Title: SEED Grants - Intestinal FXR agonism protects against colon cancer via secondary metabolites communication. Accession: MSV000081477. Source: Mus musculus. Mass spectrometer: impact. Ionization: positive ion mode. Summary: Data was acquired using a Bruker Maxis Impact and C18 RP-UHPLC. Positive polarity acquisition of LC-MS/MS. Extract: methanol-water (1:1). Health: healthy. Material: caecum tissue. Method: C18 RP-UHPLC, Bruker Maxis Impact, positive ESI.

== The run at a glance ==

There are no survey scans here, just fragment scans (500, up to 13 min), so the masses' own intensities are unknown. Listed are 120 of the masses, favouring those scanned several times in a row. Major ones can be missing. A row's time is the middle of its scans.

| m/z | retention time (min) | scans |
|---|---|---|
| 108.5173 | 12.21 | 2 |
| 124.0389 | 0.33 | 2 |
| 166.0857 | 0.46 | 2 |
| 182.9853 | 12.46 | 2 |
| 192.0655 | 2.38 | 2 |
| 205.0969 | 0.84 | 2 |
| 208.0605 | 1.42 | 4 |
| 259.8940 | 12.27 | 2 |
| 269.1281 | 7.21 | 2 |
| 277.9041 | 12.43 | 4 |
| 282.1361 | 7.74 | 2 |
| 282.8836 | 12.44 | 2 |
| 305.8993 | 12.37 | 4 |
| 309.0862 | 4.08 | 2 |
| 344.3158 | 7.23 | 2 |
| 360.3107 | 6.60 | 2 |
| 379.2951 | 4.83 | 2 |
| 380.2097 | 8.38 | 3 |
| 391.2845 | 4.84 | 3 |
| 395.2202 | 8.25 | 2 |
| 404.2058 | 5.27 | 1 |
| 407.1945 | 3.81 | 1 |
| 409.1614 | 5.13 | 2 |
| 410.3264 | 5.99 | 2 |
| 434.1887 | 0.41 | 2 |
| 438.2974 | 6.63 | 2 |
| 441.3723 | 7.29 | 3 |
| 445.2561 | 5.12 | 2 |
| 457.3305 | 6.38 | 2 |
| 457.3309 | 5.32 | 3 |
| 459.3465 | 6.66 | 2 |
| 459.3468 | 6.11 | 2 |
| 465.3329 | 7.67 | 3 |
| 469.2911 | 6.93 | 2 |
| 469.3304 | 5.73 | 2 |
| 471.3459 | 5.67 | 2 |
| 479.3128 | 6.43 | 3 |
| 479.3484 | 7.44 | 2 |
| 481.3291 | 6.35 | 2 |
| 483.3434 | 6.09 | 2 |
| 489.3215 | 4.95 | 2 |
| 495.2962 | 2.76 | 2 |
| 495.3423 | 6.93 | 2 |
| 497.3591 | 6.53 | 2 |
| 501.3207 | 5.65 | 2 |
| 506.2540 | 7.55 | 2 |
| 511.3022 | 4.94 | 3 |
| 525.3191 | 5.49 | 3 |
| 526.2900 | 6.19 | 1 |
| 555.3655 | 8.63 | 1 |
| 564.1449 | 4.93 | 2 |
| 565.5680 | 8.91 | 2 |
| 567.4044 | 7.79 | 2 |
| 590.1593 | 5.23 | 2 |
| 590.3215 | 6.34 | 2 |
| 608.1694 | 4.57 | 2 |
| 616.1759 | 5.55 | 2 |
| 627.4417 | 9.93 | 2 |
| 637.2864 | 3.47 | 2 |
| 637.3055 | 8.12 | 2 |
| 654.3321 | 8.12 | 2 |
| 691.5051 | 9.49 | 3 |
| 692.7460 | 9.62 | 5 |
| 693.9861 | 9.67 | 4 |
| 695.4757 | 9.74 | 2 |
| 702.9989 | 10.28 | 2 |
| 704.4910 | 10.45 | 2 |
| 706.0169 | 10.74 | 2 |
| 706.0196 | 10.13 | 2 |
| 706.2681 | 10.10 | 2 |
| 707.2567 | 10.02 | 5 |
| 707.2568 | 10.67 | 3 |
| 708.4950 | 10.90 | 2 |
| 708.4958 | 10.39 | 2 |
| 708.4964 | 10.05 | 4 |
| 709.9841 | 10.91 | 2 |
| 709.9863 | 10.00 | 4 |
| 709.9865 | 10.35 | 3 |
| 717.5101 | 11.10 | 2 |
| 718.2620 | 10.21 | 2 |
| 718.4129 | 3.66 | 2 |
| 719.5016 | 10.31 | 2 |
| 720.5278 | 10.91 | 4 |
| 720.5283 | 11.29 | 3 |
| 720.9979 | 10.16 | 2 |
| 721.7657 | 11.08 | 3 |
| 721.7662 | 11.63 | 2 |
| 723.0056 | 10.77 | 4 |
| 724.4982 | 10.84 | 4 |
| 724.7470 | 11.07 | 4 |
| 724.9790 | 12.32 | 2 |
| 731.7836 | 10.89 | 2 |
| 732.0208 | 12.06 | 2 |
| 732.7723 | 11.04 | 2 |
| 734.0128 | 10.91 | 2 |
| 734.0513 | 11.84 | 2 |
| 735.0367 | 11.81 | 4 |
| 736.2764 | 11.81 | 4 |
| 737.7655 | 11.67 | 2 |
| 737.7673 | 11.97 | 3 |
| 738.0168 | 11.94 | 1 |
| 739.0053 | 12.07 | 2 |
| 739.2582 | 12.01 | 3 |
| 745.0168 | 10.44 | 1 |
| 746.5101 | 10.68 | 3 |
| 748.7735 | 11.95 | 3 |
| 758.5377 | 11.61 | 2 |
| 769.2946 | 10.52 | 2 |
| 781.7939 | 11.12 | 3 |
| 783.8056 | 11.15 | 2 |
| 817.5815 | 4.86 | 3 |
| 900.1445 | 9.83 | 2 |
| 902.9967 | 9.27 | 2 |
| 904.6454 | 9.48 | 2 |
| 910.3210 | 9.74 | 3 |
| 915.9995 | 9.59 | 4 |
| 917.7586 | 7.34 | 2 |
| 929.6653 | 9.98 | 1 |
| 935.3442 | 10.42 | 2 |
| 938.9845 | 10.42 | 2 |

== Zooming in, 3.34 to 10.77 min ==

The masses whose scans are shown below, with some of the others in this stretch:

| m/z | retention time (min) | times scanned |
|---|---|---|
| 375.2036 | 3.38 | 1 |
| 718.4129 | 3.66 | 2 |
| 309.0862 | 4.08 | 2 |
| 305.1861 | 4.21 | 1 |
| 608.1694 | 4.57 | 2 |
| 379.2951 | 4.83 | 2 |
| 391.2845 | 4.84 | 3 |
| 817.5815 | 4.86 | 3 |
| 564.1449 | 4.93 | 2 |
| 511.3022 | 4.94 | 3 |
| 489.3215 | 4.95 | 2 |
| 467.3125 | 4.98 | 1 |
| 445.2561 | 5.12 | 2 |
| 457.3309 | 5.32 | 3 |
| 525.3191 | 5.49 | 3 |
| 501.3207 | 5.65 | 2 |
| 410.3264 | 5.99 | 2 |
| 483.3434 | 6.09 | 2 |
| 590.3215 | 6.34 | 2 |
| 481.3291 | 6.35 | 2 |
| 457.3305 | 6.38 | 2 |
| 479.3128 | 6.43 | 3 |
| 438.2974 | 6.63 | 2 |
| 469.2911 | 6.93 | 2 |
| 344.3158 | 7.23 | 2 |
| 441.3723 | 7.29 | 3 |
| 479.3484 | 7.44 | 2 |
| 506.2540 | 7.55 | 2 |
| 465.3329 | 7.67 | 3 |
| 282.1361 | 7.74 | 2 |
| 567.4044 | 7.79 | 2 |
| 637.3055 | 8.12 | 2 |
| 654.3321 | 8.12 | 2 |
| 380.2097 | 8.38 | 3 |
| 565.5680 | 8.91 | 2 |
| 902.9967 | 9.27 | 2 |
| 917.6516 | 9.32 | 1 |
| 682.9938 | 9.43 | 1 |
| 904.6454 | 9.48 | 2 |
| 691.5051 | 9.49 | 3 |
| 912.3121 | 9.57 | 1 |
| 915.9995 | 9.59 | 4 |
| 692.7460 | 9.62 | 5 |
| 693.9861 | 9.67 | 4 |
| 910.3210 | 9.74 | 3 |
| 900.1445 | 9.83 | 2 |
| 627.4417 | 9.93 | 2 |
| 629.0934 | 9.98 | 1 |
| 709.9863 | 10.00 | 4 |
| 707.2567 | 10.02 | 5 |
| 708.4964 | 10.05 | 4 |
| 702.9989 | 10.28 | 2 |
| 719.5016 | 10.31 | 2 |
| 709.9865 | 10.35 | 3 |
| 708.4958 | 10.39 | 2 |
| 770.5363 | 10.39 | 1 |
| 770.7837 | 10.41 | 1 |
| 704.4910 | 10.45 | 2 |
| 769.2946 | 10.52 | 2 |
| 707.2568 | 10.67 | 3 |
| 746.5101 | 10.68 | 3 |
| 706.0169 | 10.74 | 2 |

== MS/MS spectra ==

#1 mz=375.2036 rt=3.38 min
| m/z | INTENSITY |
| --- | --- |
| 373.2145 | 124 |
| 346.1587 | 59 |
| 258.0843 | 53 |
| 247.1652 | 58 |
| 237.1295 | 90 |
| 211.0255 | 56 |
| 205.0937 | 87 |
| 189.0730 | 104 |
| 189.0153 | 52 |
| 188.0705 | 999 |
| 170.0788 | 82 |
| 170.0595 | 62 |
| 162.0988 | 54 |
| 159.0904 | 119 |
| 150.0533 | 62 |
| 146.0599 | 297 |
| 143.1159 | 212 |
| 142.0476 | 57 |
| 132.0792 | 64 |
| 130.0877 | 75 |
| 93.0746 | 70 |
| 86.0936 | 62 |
Ion C19H27N4O4+, likely [M+H]+ of C19H26N4O4; structure open. This scan alone may not settle the call. Confidence 0.87.
Fragment ions:
  146.0599 = C9H8NO+
  159.0904 = C10H11N2+
  170.0595 = C11H8NO+
  188.0705 = C11H10NO2+
  205.0937 = C6H13N4O4+
  247.1652 = C11H23N2O4+

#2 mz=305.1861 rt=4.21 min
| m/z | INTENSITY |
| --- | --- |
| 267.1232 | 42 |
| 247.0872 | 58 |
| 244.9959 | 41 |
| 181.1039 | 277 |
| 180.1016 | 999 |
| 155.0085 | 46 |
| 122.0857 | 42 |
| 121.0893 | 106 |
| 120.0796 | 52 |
Ion C17H25N2O3+, likely [M+H]+ of C17H24N2O3; structure open. This scan alone may not settle the call. Confidence 0.73.
Fragment ions:
  120.0796 = C8H10N+
  121.0893 = C8H11N+•
  180.1016 = C10H14NO2+

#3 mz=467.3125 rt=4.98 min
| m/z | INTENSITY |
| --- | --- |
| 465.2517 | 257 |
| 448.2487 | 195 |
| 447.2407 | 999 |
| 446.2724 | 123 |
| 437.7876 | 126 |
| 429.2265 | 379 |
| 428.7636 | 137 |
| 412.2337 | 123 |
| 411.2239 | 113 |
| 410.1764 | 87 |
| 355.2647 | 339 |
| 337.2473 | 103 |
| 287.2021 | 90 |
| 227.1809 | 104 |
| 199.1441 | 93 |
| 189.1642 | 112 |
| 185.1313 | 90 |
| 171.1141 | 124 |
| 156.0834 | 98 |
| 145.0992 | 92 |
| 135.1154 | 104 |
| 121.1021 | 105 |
No formula scored well. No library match.

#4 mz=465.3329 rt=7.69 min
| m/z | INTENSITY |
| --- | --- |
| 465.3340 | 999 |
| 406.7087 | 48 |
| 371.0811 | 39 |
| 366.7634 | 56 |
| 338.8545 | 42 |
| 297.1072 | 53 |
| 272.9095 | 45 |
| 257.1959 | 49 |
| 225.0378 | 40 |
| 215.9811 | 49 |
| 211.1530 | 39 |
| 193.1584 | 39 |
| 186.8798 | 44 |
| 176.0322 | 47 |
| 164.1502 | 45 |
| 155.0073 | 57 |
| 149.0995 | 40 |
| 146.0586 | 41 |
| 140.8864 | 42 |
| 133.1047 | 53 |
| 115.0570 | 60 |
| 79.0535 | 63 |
Ion formula probably C29H46NaO3+. This scan alone may not settle the call.

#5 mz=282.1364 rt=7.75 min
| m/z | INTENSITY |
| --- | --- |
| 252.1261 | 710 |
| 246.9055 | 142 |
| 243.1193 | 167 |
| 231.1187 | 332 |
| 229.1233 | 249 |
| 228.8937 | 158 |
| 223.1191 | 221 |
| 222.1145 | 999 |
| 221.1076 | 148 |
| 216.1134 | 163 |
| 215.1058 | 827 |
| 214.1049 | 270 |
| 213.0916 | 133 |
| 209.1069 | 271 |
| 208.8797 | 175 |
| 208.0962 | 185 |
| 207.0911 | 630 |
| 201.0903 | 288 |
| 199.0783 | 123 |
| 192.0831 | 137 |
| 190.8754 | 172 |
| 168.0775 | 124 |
Mass differences fit CH2O to 252.1261, C2H4O2 to 222.1145. No formula scored well. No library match.

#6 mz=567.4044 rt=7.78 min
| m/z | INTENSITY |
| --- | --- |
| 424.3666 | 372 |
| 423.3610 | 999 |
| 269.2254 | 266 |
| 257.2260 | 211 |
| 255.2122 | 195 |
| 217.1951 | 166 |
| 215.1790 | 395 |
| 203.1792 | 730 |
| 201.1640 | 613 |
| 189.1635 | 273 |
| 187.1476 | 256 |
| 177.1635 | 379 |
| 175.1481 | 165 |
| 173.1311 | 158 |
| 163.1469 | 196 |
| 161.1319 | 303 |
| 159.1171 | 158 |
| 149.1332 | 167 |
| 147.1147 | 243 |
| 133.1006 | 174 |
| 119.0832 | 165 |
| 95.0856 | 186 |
Ion formula probably C36H55O5+. Confidence 0.88.
Structure candidates for C36H56O6 [M+H-H2O]+, most likely first:
  CC1=C(O)C(=O)CC(OC2CC(C)(C)CC3C4=CCC5C6(C)CCC(O)C(C)(CO)C6CCC5(C)C4(C)CCC23C)O1 0.14
  not listed 0.86
Fragment ions:
  95.0856 = C7H11+
  133.1006 = C10H13+
  159.1171 = C12H15+
  161.1319 = C12H17+
  163.1469 = C12H19+
  175.1481 = C13H19+
  177.1635 = C13H21+
  187.1476 = C14H19+
  189.1635 = C14H21+
  201.1640 = C15H21+
  203.1792 = C15H23+
  215.1790 = C16H23+
  217.1951 = C16H25+
  257.2260 = C19H29+
  269.2254 = C20H29+
  423.3610 = C30H47O+

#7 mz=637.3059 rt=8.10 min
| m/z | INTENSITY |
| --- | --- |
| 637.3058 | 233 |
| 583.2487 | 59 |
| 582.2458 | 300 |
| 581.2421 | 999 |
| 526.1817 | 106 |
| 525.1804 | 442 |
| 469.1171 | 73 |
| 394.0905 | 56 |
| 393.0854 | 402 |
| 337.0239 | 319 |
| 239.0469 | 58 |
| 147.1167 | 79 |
Ion formula probably C33H51O8P2+. Confidence 0.58.
Structure candidates for C33H50O8P2 [M+H]+, most likely first:
  CC(C)(C)c1ccc(OP2(=O)OCC3(CO2)COP(=O)(Oc2ccc(C(C)(C)C)cc2C(C)(C)C)OC3)c(C(C)(C)C)c1 0.47
  not listed 0.53
Fragment ions:
  147.1167 = C11H15+
  239.0469 = C11H12O4P+
  393.0854 = C15H23O8P2+
  469.1171 = C21H27O8P2+
  525.1804 = C25H35O8P2+
  581.2421 = C29H43O8P2+ loss of C4H8
  637.3058 = C33H51O8P2+ precursor

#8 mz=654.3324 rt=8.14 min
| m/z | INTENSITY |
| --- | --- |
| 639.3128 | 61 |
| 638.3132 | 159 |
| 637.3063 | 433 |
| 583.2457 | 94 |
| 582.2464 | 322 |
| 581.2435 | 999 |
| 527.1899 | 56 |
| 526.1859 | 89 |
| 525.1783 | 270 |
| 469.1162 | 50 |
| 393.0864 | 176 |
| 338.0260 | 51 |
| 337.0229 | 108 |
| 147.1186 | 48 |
Mass differences fit NH3 to 637.3063. No formula scored well. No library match.

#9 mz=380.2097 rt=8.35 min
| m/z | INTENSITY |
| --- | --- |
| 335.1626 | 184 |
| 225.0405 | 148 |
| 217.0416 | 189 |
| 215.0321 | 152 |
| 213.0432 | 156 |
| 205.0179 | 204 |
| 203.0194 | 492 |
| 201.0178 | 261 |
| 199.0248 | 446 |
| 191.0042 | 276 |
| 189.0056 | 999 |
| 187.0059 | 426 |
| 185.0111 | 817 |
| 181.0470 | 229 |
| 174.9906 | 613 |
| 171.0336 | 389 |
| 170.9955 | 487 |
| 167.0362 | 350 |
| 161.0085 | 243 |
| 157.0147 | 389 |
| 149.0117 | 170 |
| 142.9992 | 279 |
Reads as metal adduct ion. Confidence 0.60.

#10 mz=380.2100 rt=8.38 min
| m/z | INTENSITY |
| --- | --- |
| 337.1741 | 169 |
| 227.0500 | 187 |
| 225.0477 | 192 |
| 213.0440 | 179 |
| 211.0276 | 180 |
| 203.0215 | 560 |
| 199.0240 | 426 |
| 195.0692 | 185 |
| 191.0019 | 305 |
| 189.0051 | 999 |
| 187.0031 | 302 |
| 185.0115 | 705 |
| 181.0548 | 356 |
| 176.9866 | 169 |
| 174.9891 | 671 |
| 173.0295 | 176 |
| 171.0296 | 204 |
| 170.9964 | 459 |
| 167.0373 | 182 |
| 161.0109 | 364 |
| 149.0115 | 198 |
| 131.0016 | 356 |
Reads as metal adduct ion. Confidence 0.60.

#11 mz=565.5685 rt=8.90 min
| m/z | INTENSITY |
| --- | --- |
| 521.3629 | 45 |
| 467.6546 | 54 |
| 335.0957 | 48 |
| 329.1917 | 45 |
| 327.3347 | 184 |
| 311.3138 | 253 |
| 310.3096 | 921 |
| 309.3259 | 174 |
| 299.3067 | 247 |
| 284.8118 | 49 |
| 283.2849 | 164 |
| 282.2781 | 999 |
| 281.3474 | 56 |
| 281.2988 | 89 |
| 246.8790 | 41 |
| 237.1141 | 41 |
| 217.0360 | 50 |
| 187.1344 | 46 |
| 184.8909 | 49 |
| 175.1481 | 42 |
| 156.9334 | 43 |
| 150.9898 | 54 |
Likely N-[2-(hexadecanoylamino)ethyl]octadecanamide, CCCCCCCCCCCCCCCCCC(=O)NCCNC(=O)CCCCCCCCCCCCCCC or a close isomer (C36H72N2O2, [M+H]+). Confidence 0.72.
Fragment ions:
  175.1481 = C13H19+
  282.2781 = C18H36NO+
  309.3259 = C20H41N2+
  310.3096 = C20H40NO+
  327.3347 = C20H43N2O+

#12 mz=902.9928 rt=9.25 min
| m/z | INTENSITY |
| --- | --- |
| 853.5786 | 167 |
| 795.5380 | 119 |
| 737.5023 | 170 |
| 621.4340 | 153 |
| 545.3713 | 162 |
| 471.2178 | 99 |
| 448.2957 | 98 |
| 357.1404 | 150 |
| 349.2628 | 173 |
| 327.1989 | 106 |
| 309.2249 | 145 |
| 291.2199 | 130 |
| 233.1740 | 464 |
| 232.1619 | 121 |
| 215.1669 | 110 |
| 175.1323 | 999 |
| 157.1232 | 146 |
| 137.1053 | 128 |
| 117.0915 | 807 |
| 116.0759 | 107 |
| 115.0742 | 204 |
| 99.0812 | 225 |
Fragments with one fitting formula: 117.0915 C6H13O2+. No formula scored well. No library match.

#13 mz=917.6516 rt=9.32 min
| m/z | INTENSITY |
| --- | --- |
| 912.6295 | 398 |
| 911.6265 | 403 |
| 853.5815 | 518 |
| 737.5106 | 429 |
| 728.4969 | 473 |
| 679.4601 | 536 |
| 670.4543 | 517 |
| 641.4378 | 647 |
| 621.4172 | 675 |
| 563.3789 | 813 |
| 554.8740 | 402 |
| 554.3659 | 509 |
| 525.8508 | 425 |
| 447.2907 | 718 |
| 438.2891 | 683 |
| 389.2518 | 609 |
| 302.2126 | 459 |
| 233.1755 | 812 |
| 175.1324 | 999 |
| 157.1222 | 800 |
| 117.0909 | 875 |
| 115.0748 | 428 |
Fragments with one fitting formula: 157.1222 C9H17O2+, 117.0909 C6H13O2+. No formula scored well. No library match.

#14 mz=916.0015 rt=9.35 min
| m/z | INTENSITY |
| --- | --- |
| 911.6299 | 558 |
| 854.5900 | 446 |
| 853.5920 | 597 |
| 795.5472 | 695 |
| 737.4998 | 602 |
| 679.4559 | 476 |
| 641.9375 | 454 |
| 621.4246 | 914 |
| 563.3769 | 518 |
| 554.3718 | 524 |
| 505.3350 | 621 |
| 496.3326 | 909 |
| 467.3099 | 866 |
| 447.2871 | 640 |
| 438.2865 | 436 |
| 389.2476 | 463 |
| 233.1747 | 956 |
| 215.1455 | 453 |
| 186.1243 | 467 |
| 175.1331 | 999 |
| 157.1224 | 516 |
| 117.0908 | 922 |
Fragments with one fitting formula: 157.1224 C9H17O2+, 117.0908 C6H13O2+. No formula scored well. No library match.

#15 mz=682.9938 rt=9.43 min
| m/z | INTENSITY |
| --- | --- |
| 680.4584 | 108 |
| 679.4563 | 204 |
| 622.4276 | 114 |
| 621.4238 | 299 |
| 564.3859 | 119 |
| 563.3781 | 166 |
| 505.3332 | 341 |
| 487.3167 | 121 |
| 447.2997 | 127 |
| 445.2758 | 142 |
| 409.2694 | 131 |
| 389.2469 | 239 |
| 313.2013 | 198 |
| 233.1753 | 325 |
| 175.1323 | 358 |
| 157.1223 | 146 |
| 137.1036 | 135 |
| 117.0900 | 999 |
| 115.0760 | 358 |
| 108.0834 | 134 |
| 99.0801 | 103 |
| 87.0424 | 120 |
Fragments with one fitting formula: 157.1223 C9H17O2+, 115.0760 C6H11O2+. No formula scored well. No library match.

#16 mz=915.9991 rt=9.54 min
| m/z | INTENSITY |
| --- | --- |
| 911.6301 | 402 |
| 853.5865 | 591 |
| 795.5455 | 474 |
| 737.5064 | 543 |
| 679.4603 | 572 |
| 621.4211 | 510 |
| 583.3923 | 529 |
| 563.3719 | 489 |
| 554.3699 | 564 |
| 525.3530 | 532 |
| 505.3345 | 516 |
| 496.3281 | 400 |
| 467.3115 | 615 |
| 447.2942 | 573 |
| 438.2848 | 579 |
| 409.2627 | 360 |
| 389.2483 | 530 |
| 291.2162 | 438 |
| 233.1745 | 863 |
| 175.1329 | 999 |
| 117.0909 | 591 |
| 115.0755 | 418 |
Fragments with one fitting formula: 117.0909 C6H13O2+, 115.0755 C6H11O2+. No formula scored well. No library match.

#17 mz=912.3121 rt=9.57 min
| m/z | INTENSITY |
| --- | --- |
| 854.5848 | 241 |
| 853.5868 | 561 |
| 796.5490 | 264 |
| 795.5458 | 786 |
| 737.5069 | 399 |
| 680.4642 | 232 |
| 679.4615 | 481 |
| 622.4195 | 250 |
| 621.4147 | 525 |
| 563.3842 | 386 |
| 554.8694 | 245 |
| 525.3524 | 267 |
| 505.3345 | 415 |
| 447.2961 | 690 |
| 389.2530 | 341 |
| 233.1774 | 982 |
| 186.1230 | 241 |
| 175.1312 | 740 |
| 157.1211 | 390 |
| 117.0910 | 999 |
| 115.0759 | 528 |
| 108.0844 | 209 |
Fragments with one fitting formula: 117.0910 C6H13O2+, 115.0759 C6H11O2+. No formula scored well. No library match.

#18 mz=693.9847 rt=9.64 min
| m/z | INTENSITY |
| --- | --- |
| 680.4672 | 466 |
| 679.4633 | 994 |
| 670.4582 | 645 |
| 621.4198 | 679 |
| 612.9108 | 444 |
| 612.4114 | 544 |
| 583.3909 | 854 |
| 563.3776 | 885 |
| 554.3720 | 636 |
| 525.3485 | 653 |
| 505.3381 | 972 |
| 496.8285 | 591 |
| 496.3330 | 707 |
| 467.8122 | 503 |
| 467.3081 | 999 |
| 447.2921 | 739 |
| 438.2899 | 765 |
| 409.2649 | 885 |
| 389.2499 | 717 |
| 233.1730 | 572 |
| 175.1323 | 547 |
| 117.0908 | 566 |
Fragments with one fitting formula: 117.0908 C6H13O2+. No formula scored well. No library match.

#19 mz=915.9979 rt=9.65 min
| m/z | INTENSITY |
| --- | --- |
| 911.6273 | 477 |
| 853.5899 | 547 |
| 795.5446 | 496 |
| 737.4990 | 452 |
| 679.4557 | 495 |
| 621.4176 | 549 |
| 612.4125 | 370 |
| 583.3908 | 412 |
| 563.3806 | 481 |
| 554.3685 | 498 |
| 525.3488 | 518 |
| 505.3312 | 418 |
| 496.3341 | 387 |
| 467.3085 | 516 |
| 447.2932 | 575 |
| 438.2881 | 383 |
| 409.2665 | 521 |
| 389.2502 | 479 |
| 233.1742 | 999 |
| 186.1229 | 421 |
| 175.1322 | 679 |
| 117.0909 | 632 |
Fragments with one fitting formula: 117.0909 C6H13O2+. No formula scored well. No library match.

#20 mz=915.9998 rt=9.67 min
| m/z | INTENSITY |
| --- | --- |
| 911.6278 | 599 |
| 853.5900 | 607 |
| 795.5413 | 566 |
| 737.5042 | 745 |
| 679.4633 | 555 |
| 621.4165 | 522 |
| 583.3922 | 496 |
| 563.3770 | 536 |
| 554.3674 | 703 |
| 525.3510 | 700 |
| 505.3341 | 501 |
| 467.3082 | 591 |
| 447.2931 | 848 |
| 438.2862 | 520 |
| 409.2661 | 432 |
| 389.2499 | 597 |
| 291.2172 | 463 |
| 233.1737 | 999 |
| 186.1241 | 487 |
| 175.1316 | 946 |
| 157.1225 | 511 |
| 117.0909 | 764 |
Fragments with one fitting formula: 157.1225 C9H17O2+, 117.0909 C6H13O2+. No formula scored well. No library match.

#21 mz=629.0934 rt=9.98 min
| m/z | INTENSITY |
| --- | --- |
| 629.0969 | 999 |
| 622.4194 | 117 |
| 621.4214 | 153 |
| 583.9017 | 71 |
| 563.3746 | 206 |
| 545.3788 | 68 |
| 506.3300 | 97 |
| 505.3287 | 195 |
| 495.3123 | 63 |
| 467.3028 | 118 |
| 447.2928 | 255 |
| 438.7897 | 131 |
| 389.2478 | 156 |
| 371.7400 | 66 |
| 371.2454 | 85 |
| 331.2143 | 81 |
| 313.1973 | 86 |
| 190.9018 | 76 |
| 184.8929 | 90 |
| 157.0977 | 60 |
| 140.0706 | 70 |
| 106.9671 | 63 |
Fragments with one fitting formula: 140.0706 C7H10NO2+. No formula scored well. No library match.

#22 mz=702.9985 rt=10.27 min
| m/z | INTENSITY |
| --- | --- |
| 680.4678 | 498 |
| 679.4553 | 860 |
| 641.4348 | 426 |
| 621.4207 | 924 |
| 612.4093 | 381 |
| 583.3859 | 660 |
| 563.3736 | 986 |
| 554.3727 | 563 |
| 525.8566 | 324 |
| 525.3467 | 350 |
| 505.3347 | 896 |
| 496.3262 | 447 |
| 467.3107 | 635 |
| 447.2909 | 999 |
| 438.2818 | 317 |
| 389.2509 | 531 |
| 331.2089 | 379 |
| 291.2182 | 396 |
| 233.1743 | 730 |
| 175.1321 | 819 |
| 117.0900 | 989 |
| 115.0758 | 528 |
Fragments with one fitting formula: 115.0758 C6H11O2+. No formula scored well. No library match.

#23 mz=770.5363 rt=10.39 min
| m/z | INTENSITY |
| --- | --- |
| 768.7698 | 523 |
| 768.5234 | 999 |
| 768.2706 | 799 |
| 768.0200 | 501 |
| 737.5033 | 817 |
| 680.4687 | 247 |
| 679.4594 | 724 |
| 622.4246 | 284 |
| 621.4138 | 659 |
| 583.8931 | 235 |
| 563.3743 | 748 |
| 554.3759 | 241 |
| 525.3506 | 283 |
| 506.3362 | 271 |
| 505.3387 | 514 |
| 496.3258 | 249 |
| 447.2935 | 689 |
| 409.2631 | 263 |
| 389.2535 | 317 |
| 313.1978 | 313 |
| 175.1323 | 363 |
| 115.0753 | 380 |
Fragments with one fitting formula: 115.0753 C6H11O2+. No formula scored well. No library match.

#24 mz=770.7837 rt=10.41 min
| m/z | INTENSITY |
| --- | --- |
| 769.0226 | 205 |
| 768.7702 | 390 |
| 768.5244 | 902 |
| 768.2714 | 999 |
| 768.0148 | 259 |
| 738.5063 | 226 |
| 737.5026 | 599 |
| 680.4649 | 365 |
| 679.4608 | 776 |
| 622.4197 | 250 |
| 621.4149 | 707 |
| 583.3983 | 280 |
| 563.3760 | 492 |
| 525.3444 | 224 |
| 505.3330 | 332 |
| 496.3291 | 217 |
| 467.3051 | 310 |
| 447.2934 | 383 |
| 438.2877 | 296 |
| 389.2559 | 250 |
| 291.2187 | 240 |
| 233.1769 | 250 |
No formula scored well. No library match.

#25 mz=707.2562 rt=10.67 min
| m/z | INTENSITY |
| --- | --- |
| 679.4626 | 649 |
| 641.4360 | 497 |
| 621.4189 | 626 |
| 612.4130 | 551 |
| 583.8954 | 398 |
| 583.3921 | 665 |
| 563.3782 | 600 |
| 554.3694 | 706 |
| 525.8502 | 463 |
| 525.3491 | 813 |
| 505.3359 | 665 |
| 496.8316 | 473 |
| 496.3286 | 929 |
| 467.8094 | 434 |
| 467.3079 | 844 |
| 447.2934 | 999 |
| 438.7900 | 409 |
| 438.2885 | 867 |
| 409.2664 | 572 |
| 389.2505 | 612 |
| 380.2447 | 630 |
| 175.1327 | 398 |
No formula scored well. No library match.

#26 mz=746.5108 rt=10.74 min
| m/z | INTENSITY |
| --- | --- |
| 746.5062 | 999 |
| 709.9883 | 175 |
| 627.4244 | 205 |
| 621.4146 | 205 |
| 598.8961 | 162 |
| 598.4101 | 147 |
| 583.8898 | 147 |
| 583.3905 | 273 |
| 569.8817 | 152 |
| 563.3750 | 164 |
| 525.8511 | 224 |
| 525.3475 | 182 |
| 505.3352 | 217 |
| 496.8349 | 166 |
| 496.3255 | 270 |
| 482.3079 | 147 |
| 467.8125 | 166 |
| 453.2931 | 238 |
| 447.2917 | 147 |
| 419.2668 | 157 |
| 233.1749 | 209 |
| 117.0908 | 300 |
Ion formula probably C43H73NO7P+. Another ion of the same compound would help confirm this.

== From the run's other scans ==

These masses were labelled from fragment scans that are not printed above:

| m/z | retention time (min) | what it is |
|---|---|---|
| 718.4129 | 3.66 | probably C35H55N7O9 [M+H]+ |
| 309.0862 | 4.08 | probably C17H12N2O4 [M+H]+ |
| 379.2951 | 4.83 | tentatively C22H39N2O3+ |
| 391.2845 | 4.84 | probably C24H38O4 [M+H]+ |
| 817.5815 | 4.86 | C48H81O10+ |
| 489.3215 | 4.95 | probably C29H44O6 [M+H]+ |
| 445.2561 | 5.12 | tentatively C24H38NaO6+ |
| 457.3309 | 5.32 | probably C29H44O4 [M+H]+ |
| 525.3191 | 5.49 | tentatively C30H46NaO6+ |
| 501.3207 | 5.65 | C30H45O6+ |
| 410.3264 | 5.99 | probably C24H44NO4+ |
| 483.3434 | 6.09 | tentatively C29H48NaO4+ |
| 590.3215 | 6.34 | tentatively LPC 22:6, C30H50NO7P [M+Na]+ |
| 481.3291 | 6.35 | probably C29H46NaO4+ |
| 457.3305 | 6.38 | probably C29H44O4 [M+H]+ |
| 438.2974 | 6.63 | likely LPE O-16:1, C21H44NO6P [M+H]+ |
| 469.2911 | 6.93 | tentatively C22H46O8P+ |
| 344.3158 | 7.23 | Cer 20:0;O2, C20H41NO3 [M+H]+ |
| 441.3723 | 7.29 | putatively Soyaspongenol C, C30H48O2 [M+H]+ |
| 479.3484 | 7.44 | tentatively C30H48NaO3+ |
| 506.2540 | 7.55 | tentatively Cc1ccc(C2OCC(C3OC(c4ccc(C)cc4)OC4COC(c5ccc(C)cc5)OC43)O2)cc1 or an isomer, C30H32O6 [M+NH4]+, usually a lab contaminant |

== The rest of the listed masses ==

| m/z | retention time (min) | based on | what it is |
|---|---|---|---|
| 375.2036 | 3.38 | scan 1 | probably C19H26N4O4 [M+H]+ |
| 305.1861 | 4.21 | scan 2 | probably C17H24N2O3 [M+H]+ |
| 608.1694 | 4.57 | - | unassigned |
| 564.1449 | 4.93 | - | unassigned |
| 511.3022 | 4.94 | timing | probably [M+Na]+ of the molecule that gives 489.3215 (C29H44O6) |
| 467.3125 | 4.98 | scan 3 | unassigned |
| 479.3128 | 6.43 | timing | probably [M+Na]+ of the molecule that gives 457.3305 (C29H44O4) |
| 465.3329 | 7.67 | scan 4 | tentatively C29H46NaO3+ |
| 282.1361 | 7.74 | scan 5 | unassigned |
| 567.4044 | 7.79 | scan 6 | tentatively C36H55O5+ |
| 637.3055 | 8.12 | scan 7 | tentatively C33H51O8P2+ |
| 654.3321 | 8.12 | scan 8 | unassigned |
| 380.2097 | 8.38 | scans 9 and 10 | probably a metal adduct ion |
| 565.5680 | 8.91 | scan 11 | likely N-[2-(hexadecanoylamino)ethyl]octadecanamide or an isomer, C36H72N2O2 [M+H]+, usually a lab contaminant |
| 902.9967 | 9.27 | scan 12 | unassigned |
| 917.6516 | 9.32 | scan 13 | unassigned |
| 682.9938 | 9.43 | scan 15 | unassigned |
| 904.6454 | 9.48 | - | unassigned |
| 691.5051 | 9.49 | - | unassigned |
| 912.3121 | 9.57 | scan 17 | unassigned |
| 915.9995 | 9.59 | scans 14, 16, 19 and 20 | unassigned |
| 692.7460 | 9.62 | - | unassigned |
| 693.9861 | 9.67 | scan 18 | unassigned |
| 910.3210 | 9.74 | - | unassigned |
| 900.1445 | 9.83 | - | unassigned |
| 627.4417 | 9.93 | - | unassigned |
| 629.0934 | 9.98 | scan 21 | unassigned |
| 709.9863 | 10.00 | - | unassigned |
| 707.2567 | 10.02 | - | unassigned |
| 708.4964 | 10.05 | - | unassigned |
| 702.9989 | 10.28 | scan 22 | unassigned |
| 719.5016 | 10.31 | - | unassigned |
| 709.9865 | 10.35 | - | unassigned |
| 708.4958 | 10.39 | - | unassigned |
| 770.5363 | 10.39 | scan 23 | unassigned |
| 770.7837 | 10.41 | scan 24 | unassigned |
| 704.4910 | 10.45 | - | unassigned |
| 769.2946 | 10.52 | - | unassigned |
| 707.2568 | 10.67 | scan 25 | unassigned |
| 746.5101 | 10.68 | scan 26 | tentatively C43H73NO7P+ |
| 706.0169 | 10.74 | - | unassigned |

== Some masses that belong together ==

- At 4.95 min, 2 masses probably come from one molecule, C29H44O6: 489.3215 [M+H]+ and 511.3022 [M+Na]+.
- At 6.38 min, 2 masses probably come from one molecule, C29H44O4: 457.3305 [M+H]+ and 479.3128 [M+Na]+.